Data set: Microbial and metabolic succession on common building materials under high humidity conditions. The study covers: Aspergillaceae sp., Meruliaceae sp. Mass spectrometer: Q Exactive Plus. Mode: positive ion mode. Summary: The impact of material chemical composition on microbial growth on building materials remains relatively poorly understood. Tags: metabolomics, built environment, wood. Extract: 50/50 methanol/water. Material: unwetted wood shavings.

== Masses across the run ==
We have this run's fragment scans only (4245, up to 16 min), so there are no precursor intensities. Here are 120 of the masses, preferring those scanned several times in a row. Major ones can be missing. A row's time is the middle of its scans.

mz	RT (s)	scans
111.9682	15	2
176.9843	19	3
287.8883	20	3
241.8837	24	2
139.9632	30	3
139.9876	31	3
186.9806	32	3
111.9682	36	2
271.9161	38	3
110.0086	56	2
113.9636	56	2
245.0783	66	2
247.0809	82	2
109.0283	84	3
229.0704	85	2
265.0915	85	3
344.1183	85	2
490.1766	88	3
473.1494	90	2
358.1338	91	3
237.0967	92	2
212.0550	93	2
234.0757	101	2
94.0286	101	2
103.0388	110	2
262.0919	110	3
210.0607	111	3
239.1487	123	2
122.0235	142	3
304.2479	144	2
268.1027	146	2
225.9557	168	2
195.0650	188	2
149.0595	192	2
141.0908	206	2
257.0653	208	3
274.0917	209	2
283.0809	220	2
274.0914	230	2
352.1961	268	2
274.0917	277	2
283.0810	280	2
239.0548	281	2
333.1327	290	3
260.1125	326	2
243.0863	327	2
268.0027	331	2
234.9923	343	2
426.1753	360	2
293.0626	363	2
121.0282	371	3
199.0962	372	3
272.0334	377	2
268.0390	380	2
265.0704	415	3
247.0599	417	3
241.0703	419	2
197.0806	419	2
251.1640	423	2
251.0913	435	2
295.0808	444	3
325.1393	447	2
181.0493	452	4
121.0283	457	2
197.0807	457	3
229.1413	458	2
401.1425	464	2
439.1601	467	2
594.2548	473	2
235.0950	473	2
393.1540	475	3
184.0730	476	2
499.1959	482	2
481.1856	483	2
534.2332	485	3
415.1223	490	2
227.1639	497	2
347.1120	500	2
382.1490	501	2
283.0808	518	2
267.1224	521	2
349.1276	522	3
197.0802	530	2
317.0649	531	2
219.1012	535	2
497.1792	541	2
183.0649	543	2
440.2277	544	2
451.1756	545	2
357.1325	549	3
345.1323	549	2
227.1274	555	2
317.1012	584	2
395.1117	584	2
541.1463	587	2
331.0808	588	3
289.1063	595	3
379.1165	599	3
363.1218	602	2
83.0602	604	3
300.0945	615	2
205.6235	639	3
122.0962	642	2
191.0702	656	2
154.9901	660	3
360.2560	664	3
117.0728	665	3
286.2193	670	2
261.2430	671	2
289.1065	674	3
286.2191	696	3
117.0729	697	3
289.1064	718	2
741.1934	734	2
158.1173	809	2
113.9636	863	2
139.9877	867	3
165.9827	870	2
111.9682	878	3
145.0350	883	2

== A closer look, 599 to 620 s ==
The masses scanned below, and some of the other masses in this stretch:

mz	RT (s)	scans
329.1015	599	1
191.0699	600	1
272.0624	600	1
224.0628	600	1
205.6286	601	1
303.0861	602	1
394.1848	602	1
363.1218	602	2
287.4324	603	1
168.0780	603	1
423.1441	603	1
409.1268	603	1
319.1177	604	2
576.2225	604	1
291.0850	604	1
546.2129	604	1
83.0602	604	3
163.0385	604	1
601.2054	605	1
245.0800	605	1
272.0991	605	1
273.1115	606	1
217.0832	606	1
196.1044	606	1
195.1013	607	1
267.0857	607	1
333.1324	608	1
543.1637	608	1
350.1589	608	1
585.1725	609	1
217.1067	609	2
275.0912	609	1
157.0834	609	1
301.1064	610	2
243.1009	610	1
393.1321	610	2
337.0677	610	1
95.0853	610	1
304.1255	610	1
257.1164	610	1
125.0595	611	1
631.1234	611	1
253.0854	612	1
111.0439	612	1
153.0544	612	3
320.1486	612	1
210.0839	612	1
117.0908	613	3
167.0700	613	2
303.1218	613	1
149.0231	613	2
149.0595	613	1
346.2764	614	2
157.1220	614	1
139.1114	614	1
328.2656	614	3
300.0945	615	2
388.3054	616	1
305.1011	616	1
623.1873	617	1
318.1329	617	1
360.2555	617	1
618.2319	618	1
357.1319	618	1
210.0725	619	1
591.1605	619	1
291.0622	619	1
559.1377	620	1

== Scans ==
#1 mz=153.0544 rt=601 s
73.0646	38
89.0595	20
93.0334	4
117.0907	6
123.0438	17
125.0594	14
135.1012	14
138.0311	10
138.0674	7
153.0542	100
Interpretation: The ion is C8H9O3+.

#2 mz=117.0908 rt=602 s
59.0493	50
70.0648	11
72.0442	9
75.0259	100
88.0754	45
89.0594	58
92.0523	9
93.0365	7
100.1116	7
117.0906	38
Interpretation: Possibly a dimer of the ion at 59.0493. Losses from the precursor: C2H4 to 89.0594. By mass alone: 89.0594 C4H9O2+, 88.0754 C4H10NO+, 72.0442 C3H6NO+, 70.0648 C4H8N+, 59.0493 C3H7O+. Commonly read as 89.0594 (polyethylene glycol unit), though other structures fit.

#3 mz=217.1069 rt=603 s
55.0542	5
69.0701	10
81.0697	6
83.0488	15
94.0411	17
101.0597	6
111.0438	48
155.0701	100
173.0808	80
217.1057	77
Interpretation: Tentatively Lactone G (AA-DEG), O=C1CCCCC(=O)OCCOCCO1 or a related isomer (C10H16O5, [M+H]+). (p = 0.65).
Ranked candidates:
- 46% Lactone G (AA-DEG), O=C1CCCCC(=O)OCCOCCO1 as [M+H]+
- 7% bis(2-hydroxyethyl) hexanedioate, O=C(CCCCC(=O)OCCO)OCCO as [M+H-H2O]+
- 6% 6-[2-(2-hydroxyethoxy)ethoxy]-6-oxohexanoic acid, O=C(O)CCCCC(=O)OCCOCCO as [M+H-H2O]+
- 41% other
Peaks:
- 217.1057: precursor
- 173.0808: C8H13O4+ (C2H4O lost)
- 155.0701: C8H11O3+ (C2H6O2 lost)
- 111.0438: C6H7O2+
- 101.0597: C5H9O2+
- 94.0411: C6H6O+•
- 83.0488: C5H7O+
- 81.0697: C6H9+
- 69.0701: C5H9+
- 55.0542: C4H7+

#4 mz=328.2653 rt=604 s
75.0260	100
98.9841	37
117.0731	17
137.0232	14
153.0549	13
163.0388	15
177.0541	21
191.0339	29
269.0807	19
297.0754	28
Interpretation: Ion formula probably C19H38NOS+. A better scan would help confirm this. Much of the strong signal is not assigned to this ion.

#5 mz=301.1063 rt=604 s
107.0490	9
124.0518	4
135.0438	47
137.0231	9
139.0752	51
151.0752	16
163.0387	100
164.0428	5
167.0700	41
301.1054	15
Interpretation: The ion is C17H17O5+. (p = 1.00). Likely class: Isoflavonoids.
Peaks:
- 301.1054: precursor
- 167.0700: C9H11O3+
- 163.0387: C9H7O3+
- 151.0752: C9H11O2+
- 139.0752: C8H11O2+
- 137.0231: C7H5O3+
- 135.0438: C8H7O2+
- 107.0490: C7H7O+

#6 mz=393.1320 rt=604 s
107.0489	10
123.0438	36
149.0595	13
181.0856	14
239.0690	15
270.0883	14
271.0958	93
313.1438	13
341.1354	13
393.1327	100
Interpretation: Ion formula probably C23H21O6+. (p = 0.63).
Peaks:
- 393.1327: precursor
- 271.0958: C16H15O4+
- 270.0883: C16H14O4+•
- 239.0690: C15H11O3+
- 181.0856: C10H13O3+
- 149.0595: C9H9O2+
- 123.0438: C7H7O2+
- 107.0489: C7H7O+

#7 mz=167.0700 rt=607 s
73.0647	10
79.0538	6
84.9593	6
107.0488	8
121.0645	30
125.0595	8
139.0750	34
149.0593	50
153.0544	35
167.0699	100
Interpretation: The ion is C9H11O3+. (p = 1.00).
Peaks:
- 167.0699: precursor
- 153.0544: C8H9O3+ (CH2 lost)
- 149.0593: C9H9O2+ (H2O lost)
- 139.0750: C8H11O2+ (CO lost)
- 125.0595: C7H9O2+ (C2H2O lost)
- 121.0645: C8H9O+ (CH2O2 lost)
- 107.0488: C7H7O+ (C2H4O2 lost)
- 79.0538: C6H7+ (C3H4O3 lost)

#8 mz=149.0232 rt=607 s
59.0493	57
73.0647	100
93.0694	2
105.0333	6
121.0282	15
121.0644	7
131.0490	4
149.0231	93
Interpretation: Ion formula probably C8H5O3+. The call may need more than this one scan. Much of the strong signal is not assigned to this ion.

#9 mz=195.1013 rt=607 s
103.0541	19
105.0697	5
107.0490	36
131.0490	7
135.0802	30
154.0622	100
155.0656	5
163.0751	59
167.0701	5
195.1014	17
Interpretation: Neutral formula C11H14O3 ([M+H]+); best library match 4-Allyl-2,6-dimethoxyphenol, SMILES C=CCc1cc(OC)c(O)c(OC)c1. (Benzenoids / Phenols).
Peaks:
- 195.1014: precursor
- 167.0701: C9H11O3+ (C2H4 lost)
- 163.0751: C10H11O2+ (CH4O lost)
- 154.0622: C8H10O3+•
- 135.0802: C9H11O+ (C2H4O2 lost)
- 131.0490: C9H7O+
- 107.0490: C7H7O+ hydroxybenzyl
- 105.0697: C8H9+ (C3H6O3 lost)
- 103.0541: C8H7+ (C3H8O3 lost)

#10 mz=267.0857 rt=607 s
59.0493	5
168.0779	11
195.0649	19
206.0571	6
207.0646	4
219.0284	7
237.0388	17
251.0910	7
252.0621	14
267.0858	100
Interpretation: C13H15O6+; most likely C13H14O6 as [M+H]+. No structure assigned. (p = 0.72).
Ranked candidates for C13H14O6 [M+H]+:
- 18% 5,6,7,8-Tetramethoxycoumarin, COc1c(OC)c(OC)c2oc(=O)ccc2c1OC
- 15% 8-hydroxy-5,6,7-trimethoxy-3-methylisochromen-1-one, COc1c(OC)c(O)c2c(=O)oc(C)cc2c1OC
- 6% 4,6,7-trimethoxy-5-methyl-1-benzofuran-2-carboxylic acid, COc1c(C)c(OC)c2cc(C(=O)O)oc2c1OC
- 61% other
Peaks:
- 267.0858: precursor
- 252.0621: C12H12O6+•
- 237.0388: C11H9O6+ (C2H6 lost)
- 219.0284: C11H7O5+
- 207.0646: C11H11O4+ (C2H4O2 lost)
- 206.0571: C11H10O4+•
- 195.0649: C10H11O4+ (C3H4O2 lost)
- 168.0779: C9H12O3+•
- 59.0493: C3H7O+

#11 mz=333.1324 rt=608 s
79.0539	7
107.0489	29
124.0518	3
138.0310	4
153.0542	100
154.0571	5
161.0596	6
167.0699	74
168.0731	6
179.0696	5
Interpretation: The ion is C18H21O6+. (p = 0.93). Likely class: Isoflavonoids.
Peaks:
- 179.0696: C10H11O3+
- 167.0699: C9H11O3+
- 161.0596: C10H9O2+
- 153.0542: C8H9O3+
- 107.0489: C7H7O+
- 79.0539: C6H7+

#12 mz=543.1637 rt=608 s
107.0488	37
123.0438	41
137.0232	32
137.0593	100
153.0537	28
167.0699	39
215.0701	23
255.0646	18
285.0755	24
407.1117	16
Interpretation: Ion formula probably C31H27O9+. Another ion of the same compound would help confirm this. (p = 0.58).
Peaks:
- 407.1117: C23H19O7+
- 285.0755: C16H13O5+
- 255.0646: C15H11O4+
- 215.0701: C13H11O3+
- 167.0699: C9H11O3+
- 153.0537: C8H9O3+
- 137.0593: C8H9O2+
- 137.0232: C7H5O3+
- 123.0438: C7H7O2+
- 107.0488: C7H7O+

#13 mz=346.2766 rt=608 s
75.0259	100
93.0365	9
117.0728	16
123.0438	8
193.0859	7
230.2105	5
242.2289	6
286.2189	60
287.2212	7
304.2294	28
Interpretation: Ion formula probably C19H40NO2S+. Another ion of the same compound would help confirm this. (p = 0.64).
Peaks:
- 304.2294: C16H34NO2S+ (C3H6 lost)
- 286.2189: C16H32NOS+ (C3H8O lost)
- 230.2105: C13H28NO2+
- 117.0728: C6H13S+
- 93.0365: C3H9OS+
- 75.0259: C3H7S+

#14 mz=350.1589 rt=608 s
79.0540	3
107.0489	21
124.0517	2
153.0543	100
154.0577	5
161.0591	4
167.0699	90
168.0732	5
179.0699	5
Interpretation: The ion is C18H24NO6+. (p = 1.00). Likely class: Isoflavonoids.
Peaks:
- 179.0699: C10H11O3+
- 167.0699: C9H11O3+
- 153.0543: C8H9O3+
- 107.0489: C7H7O+

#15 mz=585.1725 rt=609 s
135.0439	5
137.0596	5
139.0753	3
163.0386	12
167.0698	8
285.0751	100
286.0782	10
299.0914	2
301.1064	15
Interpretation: Formula candidates: C31H30NaO10+ 0.13.

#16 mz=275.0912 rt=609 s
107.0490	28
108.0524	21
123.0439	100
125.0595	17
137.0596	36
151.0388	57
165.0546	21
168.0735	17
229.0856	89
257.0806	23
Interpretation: C15H15O5+; most likely C15H14O5 as [M+H]+. No structure assigned. (p = 0.97). Likely class: Stilbenes.
Peaks:
- 257.0806: C15H13O4+ (H2O lost)
- 229.0856: C14H13O3+ (CH2O2 lost)
- 165.0546: C9H9O3+
- 151.0388: C8H7O3+
- 137.0596: C8H9O2+
- 125.0595: C7H9O2+
- 123.0439: C7H7O2+
- 107.0490: C7H7O+

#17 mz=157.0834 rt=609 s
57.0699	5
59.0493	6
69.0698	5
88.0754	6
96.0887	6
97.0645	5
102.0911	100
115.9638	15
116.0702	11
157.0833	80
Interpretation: Ion formula probably C6H14NaO3+. Much of the strong signal is not assigned to this ion.

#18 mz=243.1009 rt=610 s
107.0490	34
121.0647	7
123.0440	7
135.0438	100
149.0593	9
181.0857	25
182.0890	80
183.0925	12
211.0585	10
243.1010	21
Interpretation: C15H15O3+; most likely C15H14O3 as [M+H]+. No structure assigned. (p = 0.95).
Ranked candidates for C15H14O3 [M+H]+:
- 10% Desoxyrhapontigenin, COc1ccc(C=Cc2cc(O)cc(O)c2)cc1
- 90% other
Peaks:
- 243.1010: precursor
- 149.0593: C9H9O2+ (C6H6O lost)
- 135.0438: C8H7O2+
- 123.0440: C7H7O2+
- 121.0647: C8H9O+
- 107.0490: C7H7O+

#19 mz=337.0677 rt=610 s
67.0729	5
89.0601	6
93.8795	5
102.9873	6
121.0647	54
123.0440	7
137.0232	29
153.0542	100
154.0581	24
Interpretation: [M+Na]+ of C17H14O6; best candidate, uncertain: COC(=O)c1cc(COc2ccc3ccc(=O)oc3c2)c(C)o1. (p = 0.65).
Ranked candidates for C17H14O6 [M+Na]+:
- 65% COC(=O)c1cc(COc2ccc3ccc(=O)oc3c2)c(C)o1
- 35% other
Peaks:
- 153.0542: C8H9O3+
- 137.0232: C7H5O3+
- 123.0440: C7H7O2+
- 121.0647: C8H9O+

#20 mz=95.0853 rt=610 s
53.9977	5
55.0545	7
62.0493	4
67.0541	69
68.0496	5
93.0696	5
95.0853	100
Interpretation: The ion is C7H11+. (p = 1.00).
Peaks:
- 95.0853: precursor
- 67.0541: C5H7+ (C2H4 lost)
- 55.0545: C4H7+ (C3H4 lost)

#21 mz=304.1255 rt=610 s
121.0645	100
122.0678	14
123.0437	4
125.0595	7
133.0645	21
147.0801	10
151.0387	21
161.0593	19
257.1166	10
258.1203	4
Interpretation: No confident match or formula.

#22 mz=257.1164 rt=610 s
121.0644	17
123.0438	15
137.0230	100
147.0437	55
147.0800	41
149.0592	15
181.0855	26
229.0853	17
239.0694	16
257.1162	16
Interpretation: The ion is C16H17O3+. (p = 0.96).
Peaks:
- 257.1162: precursor
- 229.0853: C14H13O3+ (C2H4 lost)
- 181.0855: C10H13O3+ (C6H4 lost)
- 149.0592: C9H9O2+
- 147.0800: C10H11O+
- 147.0437: C9H7O2+
- 137.0230: C7H5O3+
- 123.0438: C7H7O2+
- 121.0644: C8H9O+

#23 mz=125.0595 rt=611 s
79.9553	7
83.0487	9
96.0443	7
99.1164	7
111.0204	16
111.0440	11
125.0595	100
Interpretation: C7H9O2+; most likely C7H8O2 as [M+H]+. No structure assigned.

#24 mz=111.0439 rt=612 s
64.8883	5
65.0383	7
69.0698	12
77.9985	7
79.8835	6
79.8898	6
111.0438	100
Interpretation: C6H7O2+; most likely C6H6O2 as [M+H]+. No structure assigned.

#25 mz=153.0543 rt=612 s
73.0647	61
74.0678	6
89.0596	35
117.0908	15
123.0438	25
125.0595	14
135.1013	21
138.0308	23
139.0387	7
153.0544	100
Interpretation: The ion is C8H9O3+.

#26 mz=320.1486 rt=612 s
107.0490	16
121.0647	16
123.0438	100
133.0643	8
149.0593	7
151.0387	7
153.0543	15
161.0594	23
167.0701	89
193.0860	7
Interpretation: C17H22NO5+; most likely C17H18O5 as [M+NH4]+. No structure assigned. (p = 0.94).
Ranked candidates for C17H18O5 [M+NH4]+:
- 40% COc1ccc(C2COc3cc(O)ccc3C2)c(OC)c1O
- 12% 3-(2-Hydroxy-3,4-dimethoxyphenyl)-7-chromanol, COc1ccc(C2COc3cc(O)ccc3C2)c(O)c1OC
- 48% other
Peaks:
- 193.0860: C11H13O3+
- 167.0701: C9H11O3+
- 161.0594: C10H9O2+
- 153.0543: C8H9O3+
- 151.0387: C8H7O3+
- 149.0593: C9H9O2+
- 133.0643: C9H9O+
- 123.0438: C7H7O2+
- 121.0647: C8H9O+
- 107.0490: C7H7O+

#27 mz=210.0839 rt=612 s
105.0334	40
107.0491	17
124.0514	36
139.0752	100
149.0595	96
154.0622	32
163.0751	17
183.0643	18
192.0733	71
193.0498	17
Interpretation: Losses from the precursor: H2O to 192.0733.

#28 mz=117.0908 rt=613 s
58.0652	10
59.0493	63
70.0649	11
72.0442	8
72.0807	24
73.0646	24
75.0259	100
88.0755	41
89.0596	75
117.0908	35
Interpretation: Possibly a dimer of the ion at 59.0493. Losses from the precursor: C2H4 to 89.0596. By mass alone: 89.0596 C4H9O2+, 88.0755 C4H10NO+, 72.0807 C4H10N+, 72.0442 C3H6NO+, 70.0649 C4H8N+, 59.0493 C3H7O+, 58.0652 C3H8N+. Commonly read as 89.0596 (polyethylene glycol unit), though other structures fit.

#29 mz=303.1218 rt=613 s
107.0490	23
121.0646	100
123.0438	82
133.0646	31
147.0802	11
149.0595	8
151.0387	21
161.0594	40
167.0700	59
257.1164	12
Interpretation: Comes out with scan 26, and together they fit one molecule, C17H18O5, as [M+NH4]+ there and [M+H]+ here. The ion is then C17H19O5+.
Peaks:
- 257.1164: C16H17O3+ (CH2O2 lost)
- 167.0700: C9H11O3+
- 161.0594: C10H9O2+
- 151.0387: C8H7O3+
- 149.0595: C9H9O2+
- 147.0802: C10H11O+
- 133.0646: C9H9O+
- 123.0438: C7H7O2+
- 121.0646: C8H9O+
- 107.0490: C7H7O+

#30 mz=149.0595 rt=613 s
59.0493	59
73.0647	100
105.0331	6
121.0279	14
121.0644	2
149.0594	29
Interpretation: The ion is C9H9O2+.

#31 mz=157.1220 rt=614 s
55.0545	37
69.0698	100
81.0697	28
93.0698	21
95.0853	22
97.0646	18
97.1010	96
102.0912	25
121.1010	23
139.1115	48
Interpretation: C9H17O2+; most likely C9H16O2 as [M+H]+. No structure assigned. (p = 0.96). Likely class: Lactones.
Ranked candidates for C9H16O2 [M+H]+:
- 5% Delta-nonalactone, CCCCC1CCCC(=O)O1
- 4% 5-butan-2-yl-3-methyloxolan-2-one, CCC(C)C1CC(C)C(=O)O1
- 4% 3-methyl-6-propyloxan-2-one, CCCC1CCC(C)C(=O)O1
- 4% 7-ethyl-3-methyloxepan-2-one, CCC1CCCC(C)C(=O)O1
- 83% other
Peaks:
- 139.1115: C9H15O+ (H2O lost)
- 121.1010: C9H13+ (2 H2O lost)
- 97.1010: C7H13+ (C2H4O2 lost)
- 97.0646: C6H9O+ (C3H8O lost)
- 95.0853: C7H11+ (C2H6O2 lost)
- 93.0698: C7H9+
- 81.0697: C6H9+ (C3H8O2 lost)
- 69.0698: C5H9+ (C4H8O2 lost)
- 55.0545: C4H7+

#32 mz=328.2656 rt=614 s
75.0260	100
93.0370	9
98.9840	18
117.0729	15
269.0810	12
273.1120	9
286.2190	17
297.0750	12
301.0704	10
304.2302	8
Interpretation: Ion formula probably C19H38NOS+. A better scan would help confirm this. (p = 0.80).
Peaks:
- 286.2190: C16H32NOS+ (C3H6 lost)
- 117.0729: C6H13S+
- 93.0370: C3H9OS+
- 75.0260: C3H7S+

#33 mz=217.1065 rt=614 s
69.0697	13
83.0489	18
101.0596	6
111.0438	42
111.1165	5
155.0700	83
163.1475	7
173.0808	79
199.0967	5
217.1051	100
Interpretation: Tentatively Lactone G (AA-DEG), O=C1CCCCC(=O)OCCOCCO1 or a related isomer (C10H16O5, [M+H]+). (p = 0.66).
Ranked candidates:
- 47% Lactone G (AA-DEG), O=C1CCCCC(=O)OCCOCCO1 as [M+H]+
- 7% bis(2-hydroxyethyl) hexanedioate, O=C(CCCCC(=O)OCCO)OCCO as [M+H-H2O]+
- 6% 6-[2-(2-hydroxyethoxy)ethoxy]-6-oxohexanoic acid, O=C(O)CCCCC(=O)OCCOCCO as [M+H-H2O]+
- 40% other
Peaks:
- 217.1051: precursor
- 199.0967: C10H15O4+ (H2O lost)
- 173.0808: C8H13O4+ (C2H4O lost)
- 155.0700: C8H11O3+ (C2H6O2 lost)
- 111.1165: C8H15+
- 111.0438: C6H7O2+
- 101.0596: C5H9O2+
- 83.0489: C5H7O+
- 69.0697: C5H9+

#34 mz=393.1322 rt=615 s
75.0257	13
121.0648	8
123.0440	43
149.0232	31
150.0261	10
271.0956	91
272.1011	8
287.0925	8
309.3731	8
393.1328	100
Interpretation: Formula candidates: C15H25N2O8S+ 0.14.

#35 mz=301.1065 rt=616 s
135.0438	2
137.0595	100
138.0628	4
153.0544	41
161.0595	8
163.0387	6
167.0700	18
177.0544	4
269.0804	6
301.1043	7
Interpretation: The ion is C17H17O5+. (p = 1.00).
Peaks:
- 301.1043: precursor
- 269.0804: C16H13O4+ (CH4O lost)
- 167.0700: C9H11O3+
- 163.0387: C9H7O3+
- 161.0595: C10H9O2+
- 153.0544: C8H9O3+
- 137.0595: C8H9O2+

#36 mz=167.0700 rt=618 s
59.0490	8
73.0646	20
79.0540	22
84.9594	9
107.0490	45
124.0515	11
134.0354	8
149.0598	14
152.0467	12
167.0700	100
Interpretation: The ion is C9H11O3+. A better scan would help confirm this. (p = 0.96).
Peaks:
- 167.0700: precursor
- 152.0467: C8H8O3+•
- 149.0598: C9H9O2+ (H2O lost)
- 134.0354: C8H6O2+•
- 124.0515: C7H8O2+•
- 107.0490: C7H7O+ (C2H4O2 lost)
- 79.0540: C6H7+ (C3H4O3 lost)
- 59.0490: C3H7O+

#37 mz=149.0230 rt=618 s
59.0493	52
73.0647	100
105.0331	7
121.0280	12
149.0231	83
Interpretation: The ion is C8H5O3+. May be an in-source fragment. Much of the strong signal is not assigned to this ion.

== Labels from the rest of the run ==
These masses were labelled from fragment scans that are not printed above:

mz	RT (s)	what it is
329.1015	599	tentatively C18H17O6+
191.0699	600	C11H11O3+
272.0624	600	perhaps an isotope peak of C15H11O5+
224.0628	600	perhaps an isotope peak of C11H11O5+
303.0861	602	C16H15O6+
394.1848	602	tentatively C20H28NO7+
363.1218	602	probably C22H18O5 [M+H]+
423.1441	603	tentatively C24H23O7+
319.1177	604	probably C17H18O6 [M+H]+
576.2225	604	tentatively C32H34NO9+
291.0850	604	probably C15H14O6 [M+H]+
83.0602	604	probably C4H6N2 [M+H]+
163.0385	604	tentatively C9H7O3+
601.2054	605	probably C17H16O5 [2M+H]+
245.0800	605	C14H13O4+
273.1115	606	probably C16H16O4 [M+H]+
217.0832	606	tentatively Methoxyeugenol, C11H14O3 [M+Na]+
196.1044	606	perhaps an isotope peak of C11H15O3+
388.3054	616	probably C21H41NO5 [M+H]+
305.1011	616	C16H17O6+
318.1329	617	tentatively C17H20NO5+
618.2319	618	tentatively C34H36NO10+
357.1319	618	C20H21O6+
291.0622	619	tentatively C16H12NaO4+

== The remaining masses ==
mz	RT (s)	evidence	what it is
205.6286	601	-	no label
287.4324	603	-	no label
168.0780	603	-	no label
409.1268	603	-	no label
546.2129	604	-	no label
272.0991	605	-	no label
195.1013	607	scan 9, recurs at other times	putatively 4-Allyl-2,6-dimethoxyphenol, C11H14O3 [M+H]+ (perhaps background, or a peak's tail)
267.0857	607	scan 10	probably C13H14O6 [M+H]+
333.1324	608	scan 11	C18H21O6+
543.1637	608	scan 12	tentatively C31H27O9+
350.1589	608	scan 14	C18H24NO6+
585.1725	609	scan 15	no label
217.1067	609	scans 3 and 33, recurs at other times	tentatively Lactone G (AA-DEG) or an isomer, C10H16O5 [M+H]+, usually a lab contaminant (perhaps background, or a peak's tail)
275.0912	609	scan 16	probably C15H14O5 [M+H]+
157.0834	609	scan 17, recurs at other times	tentatively C6H14NaO3+ (the spectrum may be mixed) (perhaps background, or a peak's tail)
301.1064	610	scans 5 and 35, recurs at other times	C17H17O5+ (perhaps background, or a peak's tail)
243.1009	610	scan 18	probably C15H14O3 [M+H]+
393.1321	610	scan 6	tentatively C23H21O6+
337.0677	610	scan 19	tentatively COC(=O)c1cc(COc2ccc3ccc(=O)oc3c2)c(C)o1, C17H14O6 [M+Na]+
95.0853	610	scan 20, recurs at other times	C7H11+ (perhaps background, or a peak's tail)
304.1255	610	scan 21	no label
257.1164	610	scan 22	C16H17O3+
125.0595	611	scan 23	probably C7H8O2 [M+H]+
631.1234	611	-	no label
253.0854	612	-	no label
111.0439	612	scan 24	probably C6H6O2 [M+H]+
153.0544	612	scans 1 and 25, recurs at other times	probably C8H9O3+ (perhaps background, or a peak's tail)
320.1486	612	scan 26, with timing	probably [M+NH4]+ of the molecule that gives 303.1218 (C17H18O5)
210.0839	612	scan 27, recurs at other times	no label (perhaps background, or a peak's tail)
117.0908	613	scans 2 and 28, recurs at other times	no label (perhaps background, or a peak's tail)
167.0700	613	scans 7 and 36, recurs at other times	C9H11O3+ (perhaps background, or a peak's tail)
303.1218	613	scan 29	probably C17H18O5 [M+H]+
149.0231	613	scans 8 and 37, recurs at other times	tentatively C8H5O3+ (the spectrum may be mixed) (perhaps background, or a peak's tail)
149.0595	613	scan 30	probably C9H9O2+
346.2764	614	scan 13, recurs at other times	tentatively C19H40NO2S+ (perhaps background, or a peak's tail)
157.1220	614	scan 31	probably C9H16O2 [M+H]+
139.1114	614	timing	probably [M+H-H2O]+ of the molecule that gives 157.1220 (C9H16O2)
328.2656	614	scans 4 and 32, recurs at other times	tentatively C19H38NOS+ (the spectrum may be mixed) (perhaps background, or a peak's tail)
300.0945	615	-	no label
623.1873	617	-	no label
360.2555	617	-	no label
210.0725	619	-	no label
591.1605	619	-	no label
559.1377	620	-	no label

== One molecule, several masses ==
- At 613 s, 2 masses probably come from one molecule, C17H18O5: 303.1218 [M+H]+ and 320.1486 [M+NH4]+.
- At 614 s, 2 masses probably come from one molecule, C9H16O2: 157.1220 [M+H]+ and 139.1114 [M+H-H2O]+.